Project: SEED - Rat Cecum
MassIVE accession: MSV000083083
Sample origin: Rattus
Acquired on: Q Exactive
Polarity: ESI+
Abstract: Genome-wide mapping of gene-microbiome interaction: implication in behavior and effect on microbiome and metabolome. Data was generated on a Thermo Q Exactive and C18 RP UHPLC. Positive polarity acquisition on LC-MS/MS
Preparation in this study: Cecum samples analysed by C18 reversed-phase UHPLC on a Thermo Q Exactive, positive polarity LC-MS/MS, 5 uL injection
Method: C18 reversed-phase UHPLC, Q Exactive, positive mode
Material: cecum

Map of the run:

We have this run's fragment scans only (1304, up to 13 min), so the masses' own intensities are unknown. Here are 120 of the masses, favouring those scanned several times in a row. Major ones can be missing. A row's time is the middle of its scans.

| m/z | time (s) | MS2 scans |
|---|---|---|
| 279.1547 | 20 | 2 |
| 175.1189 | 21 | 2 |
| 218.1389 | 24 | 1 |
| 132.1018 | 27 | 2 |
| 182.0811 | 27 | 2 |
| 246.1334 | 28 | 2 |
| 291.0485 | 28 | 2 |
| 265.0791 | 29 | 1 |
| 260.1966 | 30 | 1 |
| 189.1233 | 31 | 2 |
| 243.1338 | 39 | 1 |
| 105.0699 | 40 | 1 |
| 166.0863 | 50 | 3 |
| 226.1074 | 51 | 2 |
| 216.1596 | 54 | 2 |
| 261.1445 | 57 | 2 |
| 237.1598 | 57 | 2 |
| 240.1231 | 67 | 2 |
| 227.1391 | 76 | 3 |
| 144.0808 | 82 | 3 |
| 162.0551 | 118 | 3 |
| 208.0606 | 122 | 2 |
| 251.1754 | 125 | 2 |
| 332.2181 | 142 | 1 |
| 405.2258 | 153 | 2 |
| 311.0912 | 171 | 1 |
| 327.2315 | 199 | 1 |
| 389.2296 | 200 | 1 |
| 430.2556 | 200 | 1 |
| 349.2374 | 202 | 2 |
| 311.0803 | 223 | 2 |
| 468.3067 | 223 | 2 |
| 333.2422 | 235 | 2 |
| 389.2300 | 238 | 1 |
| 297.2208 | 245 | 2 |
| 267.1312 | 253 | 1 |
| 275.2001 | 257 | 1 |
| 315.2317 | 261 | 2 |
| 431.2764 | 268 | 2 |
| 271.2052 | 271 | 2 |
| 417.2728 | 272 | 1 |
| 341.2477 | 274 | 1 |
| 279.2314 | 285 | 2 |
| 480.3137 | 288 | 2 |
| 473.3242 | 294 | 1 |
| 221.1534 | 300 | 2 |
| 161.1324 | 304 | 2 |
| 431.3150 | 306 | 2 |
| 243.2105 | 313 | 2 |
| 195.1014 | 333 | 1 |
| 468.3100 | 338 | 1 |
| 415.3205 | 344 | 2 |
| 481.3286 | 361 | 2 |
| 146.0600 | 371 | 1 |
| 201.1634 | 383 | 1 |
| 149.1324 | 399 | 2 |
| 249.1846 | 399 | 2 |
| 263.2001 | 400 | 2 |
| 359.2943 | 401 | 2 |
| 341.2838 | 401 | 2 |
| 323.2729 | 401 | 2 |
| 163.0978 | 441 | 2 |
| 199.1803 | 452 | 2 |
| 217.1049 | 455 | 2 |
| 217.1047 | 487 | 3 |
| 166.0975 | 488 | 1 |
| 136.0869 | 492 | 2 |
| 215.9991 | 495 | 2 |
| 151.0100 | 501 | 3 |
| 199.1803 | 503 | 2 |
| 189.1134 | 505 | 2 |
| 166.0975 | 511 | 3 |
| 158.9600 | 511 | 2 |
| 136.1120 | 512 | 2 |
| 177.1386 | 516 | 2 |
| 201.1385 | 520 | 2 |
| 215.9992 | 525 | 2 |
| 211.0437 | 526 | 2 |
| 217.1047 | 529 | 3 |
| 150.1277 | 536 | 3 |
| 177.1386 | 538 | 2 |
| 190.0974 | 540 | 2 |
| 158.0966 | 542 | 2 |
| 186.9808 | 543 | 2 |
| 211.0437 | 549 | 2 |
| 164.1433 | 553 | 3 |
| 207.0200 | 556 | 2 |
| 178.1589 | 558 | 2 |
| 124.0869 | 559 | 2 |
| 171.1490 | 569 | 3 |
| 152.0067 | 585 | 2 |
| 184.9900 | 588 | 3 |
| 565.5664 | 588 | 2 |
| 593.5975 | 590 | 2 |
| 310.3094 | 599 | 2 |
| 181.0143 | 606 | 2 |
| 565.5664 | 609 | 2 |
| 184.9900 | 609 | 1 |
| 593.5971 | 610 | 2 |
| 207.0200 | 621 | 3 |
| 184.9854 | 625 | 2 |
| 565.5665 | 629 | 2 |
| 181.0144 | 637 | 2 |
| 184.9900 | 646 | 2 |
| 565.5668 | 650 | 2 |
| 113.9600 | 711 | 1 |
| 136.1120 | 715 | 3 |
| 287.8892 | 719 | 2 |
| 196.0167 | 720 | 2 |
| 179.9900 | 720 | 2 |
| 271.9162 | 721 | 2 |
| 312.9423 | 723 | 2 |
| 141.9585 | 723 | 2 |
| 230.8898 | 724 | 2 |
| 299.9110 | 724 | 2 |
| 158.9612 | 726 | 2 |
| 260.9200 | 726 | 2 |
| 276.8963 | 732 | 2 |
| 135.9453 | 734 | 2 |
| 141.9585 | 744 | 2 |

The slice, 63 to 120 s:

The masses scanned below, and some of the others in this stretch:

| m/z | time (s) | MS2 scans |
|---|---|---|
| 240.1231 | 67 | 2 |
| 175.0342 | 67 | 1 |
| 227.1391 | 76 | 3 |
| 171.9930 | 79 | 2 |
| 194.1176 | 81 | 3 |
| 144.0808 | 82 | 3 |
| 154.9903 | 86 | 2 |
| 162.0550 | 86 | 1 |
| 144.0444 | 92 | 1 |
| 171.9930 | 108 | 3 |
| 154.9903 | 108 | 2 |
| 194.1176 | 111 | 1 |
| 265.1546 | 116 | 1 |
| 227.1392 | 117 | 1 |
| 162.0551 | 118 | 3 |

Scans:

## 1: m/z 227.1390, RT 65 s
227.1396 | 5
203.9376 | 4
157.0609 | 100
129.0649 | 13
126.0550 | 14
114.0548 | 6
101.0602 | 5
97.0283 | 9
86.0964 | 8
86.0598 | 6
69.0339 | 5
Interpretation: Tentatively pentobarbital, CCCC(C)C1(CC)C(=O)NC(=O)NC1=O (C11H18N2O3, [M+H]+).
Annotated peaks:
69.0339 C4H5O+
86.0598 C4H8NO+
86.0964 C5H12N+
97.0283 C5H5O2+
101.0602 C5H9O2+
114.0548 C5H8NO2+
126.0550 C6H8NO2+
129.0649 C5H9N2O2+ (C6H10O lost)
157.0609 C6H9N2O3+ (C5H10 lost)
227.1396 C11H19N2O3+ (precursor)
Possible structures for C11H18N2O3 [M+H]+ (probability):
pentobarbital, CCCC(C)C1(CC)C(=O)NC(=O)NC1=O 62%
Amobarbital, CCC1(CCC(C)C)C(=O)N=C(O)NC1=O 14%
5-ethyl-5-pentan-3-yl-1,3-diazinane-2,4,6-trione, CCC(CC)C1(CC)C(=O)NC(=O)NC1=O 8%
other 16%

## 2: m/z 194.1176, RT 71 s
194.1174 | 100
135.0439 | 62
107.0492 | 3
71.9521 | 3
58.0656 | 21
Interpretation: Tentatively (4-carboxyphenyl)methyl-trimethylazanium, C[N+](C)(C)Cc1ccc(C(=O)O)cc1 (C11H16NO2, [M]+).
Annotated peaks:
58.0656 C3H8N+
107.0492 C7H7O+ (C4H9NO lost)
135.0439 C8H7O2+ (C3H9N lost)
194.1174 C11H16NO2+ (precursor)
Possible structures for C11H16NO2 [M]+ (probability):
(4-carboxyphenyl)methyl-trimethylazanium, C[N+](C)(C)Cc1ccc(C(=O)O)cc1 58%
(3-carboxyphenyl)methyl-trimethylazanium, C[N+](C)(C)Cc1cccc(C(=O)O)c1 6%
other 36%

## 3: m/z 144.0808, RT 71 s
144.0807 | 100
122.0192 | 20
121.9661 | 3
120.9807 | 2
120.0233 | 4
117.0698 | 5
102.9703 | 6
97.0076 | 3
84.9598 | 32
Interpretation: Likely inorganic or metal-containing ion. A better scan would help confirm this.

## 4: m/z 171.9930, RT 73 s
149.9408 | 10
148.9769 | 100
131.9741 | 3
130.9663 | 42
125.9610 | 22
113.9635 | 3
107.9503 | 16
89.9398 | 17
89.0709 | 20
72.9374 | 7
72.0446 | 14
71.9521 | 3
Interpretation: Likely inorganic or metal-containing ion.

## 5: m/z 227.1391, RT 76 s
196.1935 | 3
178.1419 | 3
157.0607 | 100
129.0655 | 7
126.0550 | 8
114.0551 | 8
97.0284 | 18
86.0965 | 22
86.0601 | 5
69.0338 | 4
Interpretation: Tentatively pentobarbital, CCCC(C)C1(CC)C(=O)NC(=O)NC1=O (C11H18N2O3, [M+H]+).
Annotated peaks:
86.0601 C4H8NO+
86.0965 C5H12N+
97.0284 C5H5O2+
114.0551 C5H8NO2+
126.0550 C6H8NO2+
129.0655 C5H9N2O2+ (C6H10O lost)
157.0607 C6H9N2O3+ (C5H10 lost)
Possible structures for C11H18N2O3 [M+H]+ (probability):
pentobarbital, CCCC(C)C1(CC)C(=O)NC(=O)NC1=O 61%
Amobarbital, CCC1(CCC(C)C)C(=O)N=C(O)NC1=O 14%
5-ethyl-5-pentan-3-yl-1,3-diazinane-2,4,6-trione, CCC(CC)C1(CC)C(=O)NC(=O)NC1=O 8%
other 17%

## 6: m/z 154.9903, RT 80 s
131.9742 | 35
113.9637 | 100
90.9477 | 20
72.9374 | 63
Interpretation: Likely inorganic or metal-containing ion.

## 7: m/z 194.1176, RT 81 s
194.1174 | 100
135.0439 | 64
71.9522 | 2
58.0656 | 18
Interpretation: Tentatively (4-carboxyphenyl)methyl-trimethylazanium, C[N+](C)(C)Cc1ccc(C(=O)O)cc1 (C11H16NO2, [M]+).
Annotated peaks:
58.0656 C3H8N+
135.0439 C8H7O2+ (C3H9N lost)
194.1174 C11H16NO2+ (precursor)
Possible structures for C11H16NO2 [M]+ (probability):
(4-carboxyphenyl)methyl-trimethylazanium, C[N+](C)(C)Cc1ccc(C(=O)O)cc1 58%
(3-carboxyphenyl)methyl-trimethylazanium, C[N+](C)(C)Cc1cccc(C(=O)O)c1 6%
other 36%

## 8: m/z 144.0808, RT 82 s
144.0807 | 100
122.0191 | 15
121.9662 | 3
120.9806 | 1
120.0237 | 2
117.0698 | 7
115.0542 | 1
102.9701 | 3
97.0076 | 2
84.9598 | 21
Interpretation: Likely inorganic or metal-containing ion. A better scan would help confirm this.

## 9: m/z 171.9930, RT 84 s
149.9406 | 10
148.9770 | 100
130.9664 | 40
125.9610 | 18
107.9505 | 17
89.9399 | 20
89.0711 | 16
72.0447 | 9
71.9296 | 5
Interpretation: Likely inorganic or metal-containing ion.

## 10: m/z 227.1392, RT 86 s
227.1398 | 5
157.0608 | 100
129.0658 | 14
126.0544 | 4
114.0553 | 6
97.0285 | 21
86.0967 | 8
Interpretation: Tentatively pentobarbital, CCCC(C)C1(CC)C(=O)NC(=O)NC1=O (C11H18N2O3, [M+H]+).
Annotated peaks:
86.0967 C5H12N+
97.0285 C5H5O2+
114.0553 C5H8NO2+
126.0544 C6H8NO2+
129.0658 C5H9N2O2+ (C6H10O lost)
157.0608 C6H9N2O3+ (C5H10 lost)
227.1398 C11H19N2O3+ (precursor)
Possible structures for C11H18N2O3 [M+H]+ (probability):
pentobarbital, CCCC(C)C1(CC)C(=O)NC(=O)NC1=O 62%
Amobarbital, CCC1(CCC(C)C)C(=O)N=C(O)NC1=O 14%
5-ethyl-5-pentan-3-yl-1,3-diazinane-2,4,6-trione, CCC(CC)C1(CC)C(=O)NC(=O)NC1=O 8%
other 16%

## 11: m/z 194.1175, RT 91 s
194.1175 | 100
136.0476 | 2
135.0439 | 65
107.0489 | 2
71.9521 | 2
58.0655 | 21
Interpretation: Tentatively (4-carboxyphenyl)methyl-trimethylazanium, C[N+](C)(C)Cc1ccc(C(=O)O)cc1 (C11H16NO2, [M]+).
Annotated peaks:
58.0655 C3H8N+
135.0439 C8H7O2+ (C3H9N lost)
194.1175 C11H16NO2+ (precursor)
Possible structures for C11H16NO2 [M]+ (probability):
(4-carboxyphenyl)methyl-trimethylazanium, C[N+](C)(C)Cc1ccc(C(=O)O)cc1 58%
(3-carboxyphenyl)methyl-trimethylazanium, C[N+](C)(C)Cc1cccc(C(=O)O)c1 6%
other 36%

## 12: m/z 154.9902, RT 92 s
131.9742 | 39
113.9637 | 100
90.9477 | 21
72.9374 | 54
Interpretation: Likely inorganic or metal-containing ion.

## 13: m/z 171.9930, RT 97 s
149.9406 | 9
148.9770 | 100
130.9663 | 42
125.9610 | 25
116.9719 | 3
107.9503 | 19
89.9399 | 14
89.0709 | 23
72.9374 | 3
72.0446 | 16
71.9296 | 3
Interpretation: Likely inorganic or metal-containing ion.

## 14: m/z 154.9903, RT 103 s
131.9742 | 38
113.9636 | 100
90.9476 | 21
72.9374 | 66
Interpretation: Likely inorganic or metal-containing ion.

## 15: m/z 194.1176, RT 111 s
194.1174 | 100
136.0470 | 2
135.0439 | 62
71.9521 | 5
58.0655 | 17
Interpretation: Tentatively (4-carboxyphenyl)methyl-trimethylazanium, C[N+](C)(C)Cc1ccc(C(=O)O)cc1 (C11H16NO2, [M]+).
Annotated peaks:
58.0655 C3H8N+
135.0439 C8H7O2+ (C3H9N lost)
194.1174 C11H16NO2+ (precursor)
Possible structures for C11H16NO2 [M]+ (probability):
(4-carboxyphenyl)methyl-trimethylazanium, C[N+](C)(C)Cc1ccc(C(=O)O)cc1 58%
(3-carboxyphenyl)methyl-trimethylazanium, C[N+](C)(C)Cc1cccc(C(=O)O)c1 6%
other 36%

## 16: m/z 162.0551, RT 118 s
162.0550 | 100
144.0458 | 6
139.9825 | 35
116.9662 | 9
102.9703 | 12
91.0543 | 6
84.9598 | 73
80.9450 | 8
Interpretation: Composition C9H8NO2+; not identified further. Possibly formed in the source. Much of the strong signal is not assigned to this ion.

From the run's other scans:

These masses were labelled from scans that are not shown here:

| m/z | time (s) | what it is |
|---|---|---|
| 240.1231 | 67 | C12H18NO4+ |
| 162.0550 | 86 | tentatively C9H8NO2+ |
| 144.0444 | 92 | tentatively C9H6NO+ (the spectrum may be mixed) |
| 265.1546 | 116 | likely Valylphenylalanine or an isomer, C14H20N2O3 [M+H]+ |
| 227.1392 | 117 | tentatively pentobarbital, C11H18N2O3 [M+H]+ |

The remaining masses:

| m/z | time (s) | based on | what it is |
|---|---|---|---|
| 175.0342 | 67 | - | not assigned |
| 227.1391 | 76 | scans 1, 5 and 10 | tentatively pentobarbital, C11H18N2O3 [M+H]+ |
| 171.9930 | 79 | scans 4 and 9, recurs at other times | probably an inorganic or metal-containing ion (perhaps background, or a peak's tail) |
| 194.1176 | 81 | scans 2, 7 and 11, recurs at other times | tentatively (4-carboxyphenyl)methyl-trimethylazanium, C11H16NO2 [M]+, usually a lab contaminant (perhaps background, or a peak's tail) |
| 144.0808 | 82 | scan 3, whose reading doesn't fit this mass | not assigned |
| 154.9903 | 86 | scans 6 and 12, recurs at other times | probably an inorganic or metal-containing ion (perhaps background, or a peak's tail) |
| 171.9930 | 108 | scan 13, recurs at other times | probably an inorganic or metal-containing ion (perhaps background, or a peak's tail) |
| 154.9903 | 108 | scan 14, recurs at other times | probably an inorganic or metal-containing ion (perhaps background, or a peak's tail) |
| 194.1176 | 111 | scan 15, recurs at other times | tentatively (4-carboxyphenyl)methyl-trimethylazanium, C11H16NO2 [M]+, usually a lab contaminant (perhaps background, or a peak's tail) |
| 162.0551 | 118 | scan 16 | probably C9H8NO2+ (the spectrum may be mixed) |